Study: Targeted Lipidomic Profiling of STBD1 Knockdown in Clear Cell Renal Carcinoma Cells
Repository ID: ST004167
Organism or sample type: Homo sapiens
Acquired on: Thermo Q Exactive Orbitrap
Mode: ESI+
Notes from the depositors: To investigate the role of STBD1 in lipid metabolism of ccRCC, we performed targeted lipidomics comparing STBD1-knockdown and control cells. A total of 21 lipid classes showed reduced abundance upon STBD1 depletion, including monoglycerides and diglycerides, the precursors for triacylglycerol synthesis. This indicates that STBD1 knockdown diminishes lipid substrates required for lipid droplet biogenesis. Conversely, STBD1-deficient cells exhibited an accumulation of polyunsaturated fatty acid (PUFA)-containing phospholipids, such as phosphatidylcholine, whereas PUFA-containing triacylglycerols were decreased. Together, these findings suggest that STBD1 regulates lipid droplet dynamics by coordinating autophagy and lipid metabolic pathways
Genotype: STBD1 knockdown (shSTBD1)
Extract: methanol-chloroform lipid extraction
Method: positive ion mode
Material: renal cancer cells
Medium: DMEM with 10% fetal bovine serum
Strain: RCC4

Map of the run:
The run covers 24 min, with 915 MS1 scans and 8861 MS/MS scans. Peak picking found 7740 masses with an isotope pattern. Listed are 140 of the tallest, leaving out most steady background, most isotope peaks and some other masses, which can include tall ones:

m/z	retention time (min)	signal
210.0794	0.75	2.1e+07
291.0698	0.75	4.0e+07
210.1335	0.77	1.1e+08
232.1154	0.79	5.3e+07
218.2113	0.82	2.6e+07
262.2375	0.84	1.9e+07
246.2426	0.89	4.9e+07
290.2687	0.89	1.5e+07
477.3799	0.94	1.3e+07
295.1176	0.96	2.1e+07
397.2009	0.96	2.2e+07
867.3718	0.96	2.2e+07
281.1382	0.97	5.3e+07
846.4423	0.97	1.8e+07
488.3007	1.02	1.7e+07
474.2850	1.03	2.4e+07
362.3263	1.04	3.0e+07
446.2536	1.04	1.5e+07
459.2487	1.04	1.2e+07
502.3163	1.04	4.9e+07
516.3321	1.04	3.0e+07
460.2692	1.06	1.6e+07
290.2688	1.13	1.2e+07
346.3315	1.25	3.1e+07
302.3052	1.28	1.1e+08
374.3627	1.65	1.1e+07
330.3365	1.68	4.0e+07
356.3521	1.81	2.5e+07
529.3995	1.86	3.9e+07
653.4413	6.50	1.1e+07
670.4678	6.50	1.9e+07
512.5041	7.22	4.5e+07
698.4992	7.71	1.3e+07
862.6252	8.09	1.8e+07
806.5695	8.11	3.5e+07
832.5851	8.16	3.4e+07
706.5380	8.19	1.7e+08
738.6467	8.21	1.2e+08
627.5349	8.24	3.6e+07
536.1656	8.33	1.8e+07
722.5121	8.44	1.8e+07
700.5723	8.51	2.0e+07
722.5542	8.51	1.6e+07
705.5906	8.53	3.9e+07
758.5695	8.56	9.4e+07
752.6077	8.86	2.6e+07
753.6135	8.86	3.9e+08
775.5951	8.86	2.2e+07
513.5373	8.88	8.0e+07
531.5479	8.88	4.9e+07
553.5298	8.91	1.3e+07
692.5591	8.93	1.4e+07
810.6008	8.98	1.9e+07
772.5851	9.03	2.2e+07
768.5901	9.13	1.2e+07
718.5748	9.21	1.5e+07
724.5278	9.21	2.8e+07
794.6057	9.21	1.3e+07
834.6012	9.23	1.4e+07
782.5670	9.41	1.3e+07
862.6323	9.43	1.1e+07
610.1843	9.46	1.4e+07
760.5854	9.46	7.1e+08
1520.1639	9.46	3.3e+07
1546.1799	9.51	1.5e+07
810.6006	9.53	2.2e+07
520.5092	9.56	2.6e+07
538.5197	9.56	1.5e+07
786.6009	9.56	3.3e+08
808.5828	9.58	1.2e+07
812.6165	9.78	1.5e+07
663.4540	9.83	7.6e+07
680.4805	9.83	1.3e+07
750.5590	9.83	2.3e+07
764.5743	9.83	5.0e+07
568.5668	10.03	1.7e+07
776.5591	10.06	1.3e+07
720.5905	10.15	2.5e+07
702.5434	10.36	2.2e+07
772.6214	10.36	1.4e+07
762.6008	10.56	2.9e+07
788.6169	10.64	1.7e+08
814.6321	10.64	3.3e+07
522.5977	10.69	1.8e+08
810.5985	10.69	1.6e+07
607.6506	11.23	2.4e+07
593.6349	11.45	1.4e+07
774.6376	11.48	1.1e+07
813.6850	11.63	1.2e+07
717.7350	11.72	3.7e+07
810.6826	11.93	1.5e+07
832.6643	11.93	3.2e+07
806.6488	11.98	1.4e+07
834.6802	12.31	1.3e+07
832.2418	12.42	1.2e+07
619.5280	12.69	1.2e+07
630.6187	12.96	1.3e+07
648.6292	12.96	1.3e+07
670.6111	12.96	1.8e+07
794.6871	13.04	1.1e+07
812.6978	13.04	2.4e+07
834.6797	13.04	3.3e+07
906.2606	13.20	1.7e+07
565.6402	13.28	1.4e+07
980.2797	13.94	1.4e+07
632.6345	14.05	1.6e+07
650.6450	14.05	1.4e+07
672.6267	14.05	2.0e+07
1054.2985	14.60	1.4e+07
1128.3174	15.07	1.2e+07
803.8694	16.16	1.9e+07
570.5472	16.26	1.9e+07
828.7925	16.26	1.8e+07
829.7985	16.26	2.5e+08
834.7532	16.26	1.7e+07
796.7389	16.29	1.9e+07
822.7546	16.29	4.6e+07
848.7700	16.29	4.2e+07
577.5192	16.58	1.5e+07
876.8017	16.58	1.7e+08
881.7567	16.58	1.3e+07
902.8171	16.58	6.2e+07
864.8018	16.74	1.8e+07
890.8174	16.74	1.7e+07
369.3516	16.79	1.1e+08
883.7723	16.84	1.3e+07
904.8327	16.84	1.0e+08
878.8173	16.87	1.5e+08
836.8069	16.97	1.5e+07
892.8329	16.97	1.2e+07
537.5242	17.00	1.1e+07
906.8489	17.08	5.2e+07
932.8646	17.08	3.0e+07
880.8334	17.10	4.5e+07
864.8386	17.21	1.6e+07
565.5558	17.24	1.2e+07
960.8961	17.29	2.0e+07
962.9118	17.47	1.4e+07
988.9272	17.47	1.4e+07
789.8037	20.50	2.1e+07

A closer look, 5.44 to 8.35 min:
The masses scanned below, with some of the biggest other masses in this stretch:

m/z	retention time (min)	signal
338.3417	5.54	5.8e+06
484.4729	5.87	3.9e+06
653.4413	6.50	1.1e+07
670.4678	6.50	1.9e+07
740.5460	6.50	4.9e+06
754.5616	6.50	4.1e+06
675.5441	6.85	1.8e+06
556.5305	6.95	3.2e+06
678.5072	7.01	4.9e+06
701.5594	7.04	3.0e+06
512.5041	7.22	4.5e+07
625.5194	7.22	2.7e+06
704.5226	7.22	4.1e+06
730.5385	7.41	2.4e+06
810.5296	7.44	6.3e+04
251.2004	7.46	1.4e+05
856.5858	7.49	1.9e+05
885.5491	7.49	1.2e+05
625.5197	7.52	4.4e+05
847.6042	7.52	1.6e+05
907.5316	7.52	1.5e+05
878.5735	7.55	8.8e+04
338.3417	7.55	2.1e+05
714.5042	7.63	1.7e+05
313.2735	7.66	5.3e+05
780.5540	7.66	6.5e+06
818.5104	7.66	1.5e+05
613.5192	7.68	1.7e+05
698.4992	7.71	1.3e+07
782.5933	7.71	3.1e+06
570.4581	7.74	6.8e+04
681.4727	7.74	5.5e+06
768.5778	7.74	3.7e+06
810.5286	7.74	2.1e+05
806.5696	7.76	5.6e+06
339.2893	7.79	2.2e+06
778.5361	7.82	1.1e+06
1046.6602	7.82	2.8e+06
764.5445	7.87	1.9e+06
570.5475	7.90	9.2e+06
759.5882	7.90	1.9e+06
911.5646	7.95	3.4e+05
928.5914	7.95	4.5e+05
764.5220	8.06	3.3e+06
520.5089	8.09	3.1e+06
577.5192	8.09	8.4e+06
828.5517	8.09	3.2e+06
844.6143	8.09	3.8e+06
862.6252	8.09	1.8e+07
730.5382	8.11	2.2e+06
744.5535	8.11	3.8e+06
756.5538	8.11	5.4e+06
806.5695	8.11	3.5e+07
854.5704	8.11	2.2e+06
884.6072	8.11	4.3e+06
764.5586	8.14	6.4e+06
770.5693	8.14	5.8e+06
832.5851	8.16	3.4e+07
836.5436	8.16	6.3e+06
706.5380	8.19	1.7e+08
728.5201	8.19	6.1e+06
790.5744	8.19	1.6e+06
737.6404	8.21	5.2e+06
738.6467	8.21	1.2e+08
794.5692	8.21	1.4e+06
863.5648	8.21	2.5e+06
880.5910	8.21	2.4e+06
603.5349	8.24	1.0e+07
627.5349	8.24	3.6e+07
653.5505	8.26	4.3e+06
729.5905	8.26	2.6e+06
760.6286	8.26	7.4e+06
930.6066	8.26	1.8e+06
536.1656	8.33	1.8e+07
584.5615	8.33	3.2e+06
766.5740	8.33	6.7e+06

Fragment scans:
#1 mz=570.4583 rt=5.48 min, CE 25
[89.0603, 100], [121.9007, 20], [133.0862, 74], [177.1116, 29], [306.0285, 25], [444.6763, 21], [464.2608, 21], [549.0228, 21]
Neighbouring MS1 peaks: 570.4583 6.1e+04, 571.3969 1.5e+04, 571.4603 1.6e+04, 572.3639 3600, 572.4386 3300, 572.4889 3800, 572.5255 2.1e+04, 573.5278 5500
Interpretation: Ion C29H64NO9+, likely [M+NH4]+ of C29H60O9; structure open. This scan alone may not settle the call.
Peak formulas, by exact mass:
  89.0603 = C4H9O2+
  133.0862 = C6H13O3+

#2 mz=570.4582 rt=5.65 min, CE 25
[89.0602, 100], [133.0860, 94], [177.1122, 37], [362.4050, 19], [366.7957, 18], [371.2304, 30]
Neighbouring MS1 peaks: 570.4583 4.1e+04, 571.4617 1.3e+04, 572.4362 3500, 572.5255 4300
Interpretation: Ion C29H64NO9+, likely [M+NH4]+ of C29H60O9; structure open. Likely class: Organooxygen compounds.
Peak formulas, by exact mass:
  89.0602 = C4H9O2+
  133.0860 = C6H13O3+
  177.1122 = C8H17O4+
  371.2304 = C16H35O9+
Structure candidates for C29H60O9 [M+NH4]+, most likely first:
  CCCCCCCCCCCC(C)OCCOCCOCCOCCOCCOCCOCCOCCO (0.26)
  CCCCCCCCCCCCCOCCOCCOCCOCCOCCOCCOCCOCCO (0.14)
  CCCCCCCCCCC(CC)OCCOCCOCCOCCOCCOCCOCCOCCO (in silico) (0.04)
  CCCCCCC(CCCCCC)OCCOCCOCCOCCOCCOCCOCCOCCO (in silico) (0.03)
  other (0.53)

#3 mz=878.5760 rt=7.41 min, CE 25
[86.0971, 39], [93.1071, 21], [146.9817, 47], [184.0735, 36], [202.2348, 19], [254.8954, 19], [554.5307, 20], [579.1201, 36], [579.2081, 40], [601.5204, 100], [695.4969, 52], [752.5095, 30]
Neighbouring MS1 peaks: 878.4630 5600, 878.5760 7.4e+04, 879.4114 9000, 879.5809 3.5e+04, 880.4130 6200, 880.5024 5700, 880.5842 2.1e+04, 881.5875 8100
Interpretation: Best ion formula, uncertain: C45H85NO13P+. Another ion of the same compound would help confirm this.

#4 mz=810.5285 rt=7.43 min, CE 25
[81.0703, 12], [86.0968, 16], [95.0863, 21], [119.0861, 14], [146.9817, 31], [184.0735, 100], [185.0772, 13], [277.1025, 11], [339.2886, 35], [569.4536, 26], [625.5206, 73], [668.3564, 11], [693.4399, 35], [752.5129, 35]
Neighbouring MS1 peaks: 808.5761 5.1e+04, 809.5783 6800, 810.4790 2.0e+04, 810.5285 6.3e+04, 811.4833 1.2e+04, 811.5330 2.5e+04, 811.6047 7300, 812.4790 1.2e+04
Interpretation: Ion C44H77NO10P+, likely [M+H]+ of C44H76NO10P; structure open.

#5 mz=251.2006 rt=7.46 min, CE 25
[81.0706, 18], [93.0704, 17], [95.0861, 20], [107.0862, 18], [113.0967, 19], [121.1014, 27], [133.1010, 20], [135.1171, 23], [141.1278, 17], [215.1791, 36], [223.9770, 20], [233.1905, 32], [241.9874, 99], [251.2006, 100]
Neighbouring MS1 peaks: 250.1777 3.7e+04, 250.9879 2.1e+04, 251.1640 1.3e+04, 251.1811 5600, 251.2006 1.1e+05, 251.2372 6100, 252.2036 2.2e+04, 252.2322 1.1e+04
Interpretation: Composition C16H27O2+; not identified further.
Peak formulas, by exact mass:
  81.0706 = C6H9+
  93.0704 = C7H9+
  95.0861 = C7H11+
  107.0862 = C8H11+
  113.0967 = C7H13O+
  121.1014 = C9H13+
  133.1010 = C10H13+
  135.1171 = C10H15+
  141.1278 = C9H17O+
  233.1905 = C16H25O+
  251.2006 = C16H27O2+ precursor

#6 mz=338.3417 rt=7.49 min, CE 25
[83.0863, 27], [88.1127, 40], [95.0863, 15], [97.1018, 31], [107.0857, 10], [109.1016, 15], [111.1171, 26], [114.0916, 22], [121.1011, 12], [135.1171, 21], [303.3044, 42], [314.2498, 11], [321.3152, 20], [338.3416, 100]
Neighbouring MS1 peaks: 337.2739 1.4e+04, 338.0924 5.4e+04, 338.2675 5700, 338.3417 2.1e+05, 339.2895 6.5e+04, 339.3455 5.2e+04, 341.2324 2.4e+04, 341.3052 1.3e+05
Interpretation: Composition C22H44NO+; not identified further. Likely class: Fatty Acyls.
Peak formulas, by exact mass:
  83.0863 = C6H11+
  88.1127 = C5H14N+
  95.0863 = C7H11+
  97.1018 = C7H13+
  107.0857 = C8H11+
  109.1016 = C8H13+
  111.1171 = C8H15+
  114.0916 = C6H12NO+
  121.1011 = C9H13+
  135.1171 = C10H15+
  338.3416 = C22H44NO+ precursor

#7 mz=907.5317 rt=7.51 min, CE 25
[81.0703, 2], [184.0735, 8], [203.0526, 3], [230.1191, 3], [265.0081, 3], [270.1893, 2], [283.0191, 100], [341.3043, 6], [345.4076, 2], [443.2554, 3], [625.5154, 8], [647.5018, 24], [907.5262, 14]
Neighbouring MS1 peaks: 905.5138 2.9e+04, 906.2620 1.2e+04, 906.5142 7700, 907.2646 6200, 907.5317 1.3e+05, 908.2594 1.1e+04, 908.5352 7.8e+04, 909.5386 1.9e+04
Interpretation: Composition C47H81NaO13P+; not identified further.

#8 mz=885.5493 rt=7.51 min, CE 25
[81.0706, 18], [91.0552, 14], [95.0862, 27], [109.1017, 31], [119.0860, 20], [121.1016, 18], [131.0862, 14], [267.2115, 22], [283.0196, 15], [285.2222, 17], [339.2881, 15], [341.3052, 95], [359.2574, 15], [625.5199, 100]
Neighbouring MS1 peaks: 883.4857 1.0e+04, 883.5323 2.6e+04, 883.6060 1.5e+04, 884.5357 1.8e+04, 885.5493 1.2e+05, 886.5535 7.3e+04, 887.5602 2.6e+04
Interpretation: A weak lead: PI 38:5, C47H81O13P, [M+H]+.
Peak formulas, by exact mass:
  81.0706 = C6H9+
  91.0552 = C7H7+
  95.0862 = C7H11+
  109.1017 = C8H13+
  119.0860 = C9H11+
  121.1016 = C9H13+
  131.0862 = C10H11+
  267.2115 = C20H27+
  285.2222 = C20H29O+
  625.5199 = C34H74O7P+

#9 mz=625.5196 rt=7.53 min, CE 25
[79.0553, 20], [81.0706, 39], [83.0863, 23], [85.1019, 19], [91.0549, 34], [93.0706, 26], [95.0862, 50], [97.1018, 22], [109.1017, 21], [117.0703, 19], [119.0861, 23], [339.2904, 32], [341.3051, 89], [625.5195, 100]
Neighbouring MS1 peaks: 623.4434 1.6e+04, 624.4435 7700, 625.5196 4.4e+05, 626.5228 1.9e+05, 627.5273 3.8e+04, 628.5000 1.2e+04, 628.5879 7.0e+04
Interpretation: Composition C41H69O4+; not identified further. Likely class: Glycerolipids.
Peak formulas, by exact mass:
  79.0553 = C6H7+
  81.0706 = C6H9+
  83.0863 = C6H11+
  85.1019 = C6H13+
  91.0549 = C7H7+
  93.0706 = C7H9+
  95.0862 = C7H11+
  97.1018 = C7H13+
  109.1017 = C8H13+
  117.0703 = C9H9+
  119.0861 = C9H11+
  339.2904 = C21H39O3+
  625.5195 = C41H69O4+ precursor

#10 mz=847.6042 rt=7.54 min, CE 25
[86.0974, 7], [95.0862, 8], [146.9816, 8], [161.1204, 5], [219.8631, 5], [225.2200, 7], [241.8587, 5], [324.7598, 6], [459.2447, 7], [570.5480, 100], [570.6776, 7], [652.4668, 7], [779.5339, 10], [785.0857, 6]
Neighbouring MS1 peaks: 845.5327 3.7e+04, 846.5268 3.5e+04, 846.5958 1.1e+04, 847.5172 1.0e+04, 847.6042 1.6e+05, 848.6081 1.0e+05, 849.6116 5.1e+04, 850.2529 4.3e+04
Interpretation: Low-mass fragments fit 95.0862 C7H11+, 86.0974 C5H12N+.

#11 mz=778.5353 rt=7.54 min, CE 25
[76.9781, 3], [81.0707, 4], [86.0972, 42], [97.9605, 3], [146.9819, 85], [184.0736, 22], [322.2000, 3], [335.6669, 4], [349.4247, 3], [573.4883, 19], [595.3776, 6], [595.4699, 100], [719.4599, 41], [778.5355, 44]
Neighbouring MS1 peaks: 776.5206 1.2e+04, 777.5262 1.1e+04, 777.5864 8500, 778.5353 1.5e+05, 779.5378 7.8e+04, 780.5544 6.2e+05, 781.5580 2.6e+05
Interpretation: Best ion formula, uncertain: C42H78NNaO8P+. Likely class: Glycerophospholipids.
Peak formulas, by exact mass:
  81.0707 = C6H9+
  86.0972 = C5H12N+
  146.9819 = C2H5NaO4P+
  573.4883 = C35H66NaO4+
  778.5355 = C42H78NNaO8P+ precursor

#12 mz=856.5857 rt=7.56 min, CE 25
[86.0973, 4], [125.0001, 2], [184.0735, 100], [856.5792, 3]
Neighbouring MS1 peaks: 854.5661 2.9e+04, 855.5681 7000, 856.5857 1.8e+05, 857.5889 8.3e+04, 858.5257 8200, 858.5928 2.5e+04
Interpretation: Lipid PC 42:9 (C50H82NO8P, [M+H]+); chains and positions are not fixed.
Peak formulas, by exact mass:
  86.0973 = C5H12N+
  184.0735 = C5H15NO4P+
  856.5792 = C50H83NO8P+ precursor

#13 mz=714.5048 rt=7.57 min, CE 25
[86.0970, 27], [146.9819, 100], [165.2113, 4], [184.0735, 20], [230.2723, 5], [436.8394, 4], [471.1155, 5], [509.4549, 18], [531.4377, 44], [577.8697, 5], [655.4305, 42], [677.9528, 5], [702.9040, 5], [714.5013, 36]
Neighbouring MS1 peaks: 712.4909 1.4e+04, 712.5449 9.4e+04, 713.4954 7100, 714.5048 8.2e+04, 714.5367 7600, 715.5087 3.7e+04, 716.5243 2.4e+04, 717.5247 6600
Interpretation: Ion C37H74NNaO8P+, likely [M+Na]+ of C37H74NO8P; structure open. Likely class: Glycerophospholipids.
Peak formulas, by exact mass:
  86.0970 = C5H12N+
  146.9819 = C2H5NaO4P+
  714.5013 = C37H74NNaO8P+ precursor

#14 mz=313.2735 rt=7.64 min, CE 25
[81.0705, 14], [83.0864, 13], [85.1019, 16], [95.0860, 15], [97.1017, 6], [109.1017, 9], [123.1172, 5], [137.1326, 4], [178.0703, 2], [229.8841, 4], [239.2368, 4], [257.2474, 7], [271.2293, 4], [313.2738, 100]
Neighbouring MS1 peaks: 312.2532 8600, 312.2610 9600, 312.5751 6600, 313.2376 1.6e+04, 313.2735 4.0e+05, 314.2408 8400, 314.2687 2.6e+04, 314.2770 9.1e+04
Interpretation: A weak lead: MG 16:0, C19H38O4, [M+H-H2O]+.
Peak formulas, by exact mass:
  81.0705 = C6H9+
  83.0864 = C6H11+
  85.1019 = C6H13+
  95.0860 = C7H11+
  97.1017 = C7H13+
  109.1017 = C8H13+
  123.1172 = C9H15+
  137.1326 = C10H17+
  313.2738 = C19H37O3+ precursor

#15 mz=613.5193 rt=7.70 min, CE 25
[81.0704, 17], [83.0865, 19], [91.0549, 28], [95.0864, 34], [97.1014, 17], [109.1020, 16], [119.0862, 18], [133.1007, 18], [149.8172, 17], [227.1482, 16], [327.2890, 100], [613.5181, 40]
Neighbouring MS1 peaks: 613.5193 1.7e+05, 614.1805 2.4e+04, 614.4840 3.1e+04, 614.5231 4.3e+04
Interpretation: Best ion formula, uncertain: C40H69O4+.

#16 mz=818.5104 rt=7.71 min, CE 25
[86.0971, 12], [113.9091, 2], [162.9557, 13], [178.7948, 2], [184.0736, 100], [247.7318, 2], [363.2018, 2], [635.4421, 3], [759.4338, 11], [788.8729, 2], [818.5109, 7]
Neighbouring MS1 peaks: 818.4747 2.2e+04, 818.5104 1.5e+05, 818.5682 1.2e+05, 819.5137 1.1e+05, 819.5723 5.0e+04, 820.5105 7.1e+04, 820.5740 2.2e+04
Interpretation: Probably PC 36:5, C44H78NO8P, as [M+K]+. Another ion of the same compound would help confirm this.
Peak formulas, by exact mass:
  86.0971 = C5H12N+
  162.9557 = C2H5KO4P+
  818.5109 = C44H78KNO8P+ precursor

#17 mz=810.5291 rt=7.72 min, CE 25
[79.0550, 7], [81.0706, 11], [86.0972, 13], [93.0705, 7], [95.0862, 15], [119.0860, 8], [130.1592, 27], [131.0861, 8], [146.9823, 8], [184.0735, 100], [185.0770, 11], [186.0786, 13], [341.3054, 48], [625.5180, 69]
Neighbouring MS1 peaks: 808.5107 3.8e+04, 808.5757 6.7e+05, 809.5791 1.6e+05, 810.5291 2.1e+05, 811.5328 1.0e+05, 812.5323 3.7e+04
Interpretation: Ion C44H77NO10P+, likely [M+H]+ of C44H76NO10P; structure open. Likely class: Glycerophospholipids.
Peak formulas, by exact mass:
  79.0550 = C6H7+
  81.0706 = C6H9+
  86.0972 = C5H12N+
  93.0705 = C7H9+
  95.0862 = C7H11+
  119.0860 = C9H11+
  130.1592 = C8H20N+
  131.0861 = C10H11+
  184.0735 = C5H15NO4P+

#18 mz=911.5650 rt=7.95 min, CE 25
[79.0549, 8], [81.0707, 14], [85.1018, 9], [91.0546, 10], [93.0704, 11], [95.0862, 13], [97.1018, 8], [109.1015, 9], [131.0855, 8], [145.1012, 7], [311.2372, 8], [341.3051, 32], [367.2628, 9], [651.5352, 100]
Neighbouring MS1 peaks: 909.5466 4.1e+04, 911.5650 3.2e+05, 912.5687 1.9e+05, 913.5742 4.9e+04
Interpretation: Lipid PI 40:6 (C49H83O13P, [M+H]+); chains and positions are not fixed.
Peak formulas, by exact mass:
  79.0549 = C6H7+
  81.0707 = C6H9+
  85.1018 = C6H13+
  91.0546 = C7H7+
  93.0704 = C7H9+
  95.0862 = C7H11+
  97.1018 = C7H13+
  109.1015 = C8H13+
  131.0855 = C10H11+
  145.1012 = C11H13+
  367.2628 = C18H40O5P+
  651.5352 = C36H76O7P+

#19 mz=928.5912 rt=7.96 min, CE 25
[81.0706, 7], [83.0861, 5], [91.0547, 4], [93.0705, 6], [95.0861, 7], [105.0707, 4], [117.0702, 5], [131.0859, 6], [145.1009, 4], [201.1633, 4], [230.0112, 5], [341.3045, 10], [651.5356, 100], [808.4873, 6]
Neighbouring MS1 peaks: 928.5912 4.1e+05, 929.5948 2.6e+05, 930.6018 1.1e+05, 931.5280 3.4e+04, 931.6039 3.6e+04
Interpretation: Elutes with scan 18, and the two masses fit one molecule, C49H83O13P, as [M+H]+ there and [M+NH4]+ here. phosphatidylinositol; PI 40:6; C49H83O13P; [M+NH4]+. Sum composition; the individual chains are not resolved.
Peak formulas, by exact mass:
  81.0706 = C6H9+
  83.0861 = C6H11+
  91.0547 = C7H7+
  93.0705 = C7H9+
  95.0861 = C7H11+
  105.0707 = C8H9+
  117.0702 = C9H9+
  131.0859 = C10H11+
  651.5356 = C36H76O7P+

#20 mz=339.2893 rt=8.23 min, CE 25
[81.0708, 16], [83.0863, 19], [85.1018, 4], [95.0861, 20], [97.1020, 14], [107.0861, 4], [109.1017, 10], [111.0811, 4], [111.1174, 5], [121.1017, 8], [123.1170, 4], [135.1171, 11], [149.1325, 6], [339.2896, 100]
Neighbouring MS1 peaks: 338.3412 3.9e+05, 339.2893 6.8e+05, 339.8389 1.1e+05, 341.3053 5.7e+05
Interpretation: Composition C21H39O3+; not identified further. Likely class: Glycerolipids. May be an in-source fragment.
Peak formulas, by exact mass:
  81.0708 = C6H9+
  83.0863 = C6H11+
  85.1018 = C6H13+
  95.0861 = C7H11+
  97.1020 = C7H13+
  107.0861 = C8H11+
  109.1017 = C8H13+
  111.0811 = C7H11O+
  111.1174 = C8H15+
  121.1017 = C9H13+
  123.1170 = C9H15+
  135.1171 = C10H15+
  149.1325 = C11H17+
  339.2896 = C21H39O3+ precursor

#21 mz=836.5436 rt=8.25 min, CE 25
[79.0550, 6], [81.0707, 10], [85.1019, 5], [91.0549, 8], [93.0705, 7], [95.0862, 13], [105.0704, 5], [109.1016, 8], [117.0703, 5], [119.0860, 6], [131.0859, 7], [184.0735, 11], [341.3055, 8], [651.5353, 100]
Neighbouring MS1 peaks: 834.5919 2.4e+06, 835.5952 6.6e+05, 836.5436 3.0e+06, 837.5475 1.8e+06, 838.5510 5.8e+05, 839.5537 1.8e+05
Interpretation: [M+H]+ of PS 40:6, C46H78NO10P (rule-based lipid annotation).
Peak formulas, by exact mass:
  79.0550 = C6H7+
  81.0707 = C6H9+
  85.1019 = C6H13+
  91.0549 = C7H7+
  93.0705 = C7H9+
  95.0862 = C7H11+
  105.0704 = C8H9+
  109.1016 = C8H13+
  117.0703 = C9H9+
  119.0860 = C9H11+
  131.0859 = C10H11+

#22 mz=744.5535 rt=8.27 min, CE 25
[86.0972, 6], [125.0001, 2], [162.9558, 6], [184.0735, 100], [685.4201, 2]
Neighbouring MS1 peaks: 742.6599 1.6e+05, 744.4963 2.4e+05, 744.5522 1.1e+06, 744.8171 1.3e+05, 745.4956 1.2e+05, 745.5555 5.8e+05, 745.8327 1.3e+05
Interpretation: Composition C41H79NO8P+; not identified further. Likely class: Glycerophospholipids.
Peak formulas, by exact mass:
  86.0972 = C5H12N+
  184.0735 = C5H15NO4P+

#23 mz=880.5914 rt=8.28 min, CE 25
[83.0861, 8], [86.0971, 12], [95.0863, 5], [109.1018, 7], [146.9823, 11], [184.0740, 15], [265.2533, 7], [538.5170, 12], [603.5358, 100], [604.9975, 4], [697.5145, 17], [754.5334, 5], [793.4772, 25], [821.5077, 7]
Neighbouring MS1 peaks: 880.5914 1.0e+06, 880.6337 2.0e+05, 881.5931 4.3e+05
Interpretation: Ion C45H87NO13P+, likely [M+NH4]+ of C45H83O13P; structure open. Likely class: Glycerophospholipids.
Peak formulas, by exact mass:
  83.0861 = C6H11+
  95.0863 = C7H11+
  109.1018 = C8H13+
  184.0740 = C5H15NO4P+
  265.2533 = C18H33O+
  603.5358 = C39H71O4+

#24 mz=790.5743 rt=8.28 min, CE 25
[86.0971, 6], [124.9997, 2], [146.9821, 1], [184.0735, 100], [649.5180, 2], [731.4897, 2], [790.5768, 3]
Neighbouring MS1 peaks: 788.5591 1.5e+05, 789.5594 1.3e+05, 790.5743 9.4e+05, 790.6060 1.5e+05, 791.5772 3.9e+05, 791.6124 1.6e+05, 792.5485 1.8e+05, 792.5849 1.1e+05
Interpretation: ether phosphatidylcholine; PC O-38:7; C46H80NO7P; [M+H]+.
Peak formulas, by exact mass:
  86.0971 = C5H12N+
  184.0735 = C5H15NO4P+
  790.5768 = C46H81NO7P+ precursor

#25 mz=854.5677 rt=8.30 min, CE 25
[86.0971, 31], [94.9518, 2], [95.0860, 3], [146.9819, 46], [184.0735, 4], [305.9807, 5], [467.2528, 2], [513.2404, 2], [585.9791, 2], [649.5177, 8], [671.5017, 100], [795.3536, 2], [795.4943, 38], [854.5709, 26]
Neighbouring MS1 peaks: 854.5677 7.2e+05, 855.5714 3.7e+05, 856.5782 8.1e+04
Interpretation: Ion C48H82NNaO8P+, likely [M+Na]+ of C48H82NO8P; structure open. Likely class: Glycerophospholipids.
Peak formulas, by exact mass:
  86.0971 = C5H12N+
  146.9819 = C2H5NaO4P+
  671.5017 = C36H73NaO7P+
  854.5709 = C48H82NNaO8P+ precursor

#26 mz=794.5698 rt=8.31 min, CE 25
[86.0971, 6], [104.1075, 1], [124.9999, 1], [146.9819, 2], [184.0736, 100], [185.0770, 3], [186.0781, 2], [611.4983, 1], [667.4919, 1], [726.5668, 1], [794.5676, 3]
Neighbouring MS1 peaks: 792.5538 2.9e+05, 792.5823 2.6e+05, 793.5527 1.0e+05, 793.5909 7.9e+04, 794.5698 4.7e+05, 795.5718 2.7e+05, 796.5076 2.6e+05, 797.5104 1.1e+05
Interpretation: Ion C45H81NO8P+, likely [M+H]+ of C45H80NO8P; structure open. Likely class: Glycerophospholipids.
Peak formulas, by exact mass:
  86.0971 = C5H12N+
  184.0736 = C5H15NO4P+
  794.5676 = C45H81NO8P+ precursor

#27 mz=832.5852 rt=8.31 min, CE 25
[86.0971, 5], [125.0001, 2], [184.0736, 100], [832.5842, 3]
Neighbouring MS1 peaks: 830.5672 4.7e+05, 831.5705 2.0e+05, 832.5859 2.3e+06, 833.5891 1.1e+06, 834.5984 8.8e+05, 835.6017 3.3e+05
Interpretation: Appears at about the same time as scan 25, and the two masses fit one molecule, C48H82NO8P, as [M+Na]+ there and [M+H]+ here. The ion is then C48H83NO8P+.
Peak formulas, by exact mass:
  86.0971 = C5H12N+
  184.0736 = C5H15NO4P+
  832.5842 = C48H83NO8P+ precursor

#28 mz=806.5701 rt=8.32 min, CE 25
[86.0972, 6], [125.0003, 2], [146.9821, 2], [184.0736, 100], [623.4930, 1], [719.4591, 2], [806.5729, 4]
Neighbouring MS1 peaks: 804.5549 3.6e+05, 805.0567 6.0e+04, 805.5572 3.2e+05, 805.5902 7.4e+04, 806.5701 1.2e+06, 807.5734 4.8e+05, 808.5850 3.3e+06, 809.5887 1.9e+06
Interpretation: phosphatidylcholine; PC 38:6; C46H80NO8P; [M+H]+. Only the total of carbons and double bonds is known.
Peak formulas, by exact mass:
  86.0972 = C5H12N+
  184.0736 = C5H15NO4P+
  806.5729 = C46H81NO8P+ precursor

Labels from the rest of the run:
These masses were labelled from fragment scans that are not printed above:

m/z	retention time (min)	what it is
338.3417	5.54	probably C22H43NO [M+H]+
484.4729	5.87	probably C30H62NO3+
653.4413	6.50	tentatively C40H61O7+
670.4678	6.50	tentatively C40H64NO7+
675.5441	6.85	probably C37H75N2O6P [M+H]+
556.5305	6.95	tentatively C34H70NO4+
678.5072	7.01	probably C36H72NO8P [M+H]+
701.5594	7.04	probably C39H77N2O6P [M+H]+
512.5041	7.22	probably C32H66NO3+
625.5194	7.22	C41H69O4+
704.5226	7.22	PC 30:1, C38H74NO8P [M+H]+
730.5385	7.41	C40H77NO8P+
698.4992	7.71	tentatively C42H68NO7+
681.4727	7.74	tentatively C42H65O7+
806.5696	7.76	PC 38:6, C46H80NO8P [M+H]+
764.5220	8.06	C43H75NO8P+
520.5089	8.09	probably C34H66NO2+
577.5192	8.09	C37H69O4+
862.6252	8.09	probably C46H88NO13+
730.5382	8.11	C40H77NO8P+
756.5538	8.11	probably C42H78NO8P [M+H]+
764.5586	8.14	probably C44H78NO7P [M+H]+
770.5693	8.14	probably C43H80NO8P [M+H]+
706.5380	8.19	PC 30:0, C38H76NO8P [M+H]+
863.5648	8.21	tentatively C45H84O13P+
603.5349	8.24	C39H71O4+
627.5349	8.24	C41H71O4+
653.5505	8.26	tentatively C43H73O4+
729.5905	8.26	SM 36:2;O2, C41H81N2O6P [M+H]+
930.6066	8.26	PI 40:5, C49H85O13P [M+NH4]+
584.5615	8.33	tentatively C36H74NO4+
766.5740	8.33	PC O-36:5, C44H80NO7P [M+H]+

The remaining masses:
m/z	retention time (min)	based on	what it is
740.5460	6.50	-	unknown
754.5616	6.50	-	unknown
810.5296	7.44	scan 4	probably C44H76NO10P [M+H]+
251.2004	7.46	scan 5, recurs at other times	C16H27O2+ (perhaps background, or a peak's tail)
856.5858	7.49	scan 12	PC 42:9, C50H82NO8P [M+H]+
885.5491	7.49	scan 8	tentatively PI 38:5, C47H81O13P [M+H]+
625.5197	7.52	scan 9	C41H69O4+
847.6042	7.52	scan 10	unknown
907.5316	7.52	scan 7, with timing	probably [M+Na]+ of the molecule that gives 885.5491 (tentatively PI 38:5)
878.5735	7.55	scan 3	tentatively C45H85NO13P+
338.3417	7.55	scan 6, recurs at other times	C22H44NO+ (perhaps background, or a peak's tail)
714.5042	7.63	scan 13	probably C37H74NO8P [M+Na]+
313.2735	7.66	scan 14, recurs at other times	tentatively MG 16:0, C19H38O4 [M+H-H2O]+ (perhaps background, or a peak's tail)
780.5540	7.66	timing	probably [M+H]+ of the molecule that gives 818.5104 (likely PC 36:5)
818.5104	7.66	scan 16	likely PC 36:5, C44H78NO8P [M+K]+
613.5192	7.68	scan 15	tentatively C40H69O4+
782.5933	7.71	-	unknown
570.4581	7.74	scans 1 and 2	probably C29H60O9 [M+NH4]+
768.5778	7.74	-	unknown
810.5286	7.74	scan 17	probably C44H76NO10P [M+H]+
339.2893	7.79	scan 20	C21H39O3+
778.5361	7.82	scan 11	tentatively C42H78NNaO8P+
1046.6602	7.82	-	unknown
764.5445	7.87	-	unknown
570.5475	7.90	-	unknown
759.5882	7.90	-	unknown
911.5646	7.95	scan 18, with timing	probably [M+H]+ of the molecule that gives 928.5914 (PI 40:6)
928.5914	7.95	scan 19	PI 40:6, C49H83O13P [M+NH4]+
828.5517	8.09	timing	probably [M+Na]+ of the molecule that gives 806.5695 (PC 38:6)
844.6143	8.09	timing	probably [M+H-H2O]+ of the molecule that gives 862.6252 (C46H87NO13)
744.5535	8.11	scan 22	C41H79NO8P+
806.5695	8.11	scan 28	PC 38:6, C46H80NO8P [M+H]+
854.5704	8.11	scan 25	probably C48H82NO8P [M+Na]+
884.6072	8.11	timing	probably [M+Na]+ of the molecule that gives 862.6252 (C46H87NO13)
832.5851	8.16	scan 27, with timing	probably [M+H]+ of the molecule that gives 854.5704 (C48H82NO8P)
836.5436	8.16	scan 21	PS 40:6, C46H78NO10P [M+H]+
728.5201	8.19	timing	probably [M+Na]+ of the molecule that gives 706.5380 (PC 30:0)
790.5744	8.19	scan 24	PC O-38:7, C46H80NO7P [M+H]+
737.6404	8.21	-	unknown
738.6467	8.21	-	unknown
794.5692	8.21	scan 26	probably C45H80NO8P [M+H]+
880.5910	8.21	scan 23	probably C45H83O13P [M+NH4]+
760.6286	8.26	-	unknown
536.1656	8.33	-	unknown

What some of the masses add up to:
- At 7.49 min, 2 masses probably come from one molecule, tentatively PI 38:5 (C47H81O13P): 885.5491 [M+H]+ and 907.5316 [M+Na]+.
- At 7.66 min, 2 masses probably come from one molecule, likely PC 36:5 (C44H78NO8P): 818.5104 [M+K]+ and 780.5540 [M+H]+.
- At 7.95 min, 2 masses probably come from one molecule, PI 40:6 (C49H83O13P): 928.5914 [M+NH4]+ and 911.5646 [M+H]+.
- At 8.09 min, 3 masses probably come from one molecule, C46H87NO13: 862.6252 [M+H]+, 884.6072 [M+Na]+ and 844.6143 [M+H-H2O]+.
- At 8.11 min, 2 masses probably come from one molecule, PC 38:6 (C46H80NO8P): 806.5695 [M+H]+ and 828.5517 [M+Na]+.
- At 8.11 min, 2 masses probably come from one molecule, C48H82NO8P: 854.5704 [M+Na]+ and 832.5851 [M+H]+.
- At 8.19 min, 2 masses probably come from one molecule, PC 30:0 (C38H76NO8P): 706.5380 [M+H]+ and 728.5201 [M+Na]+.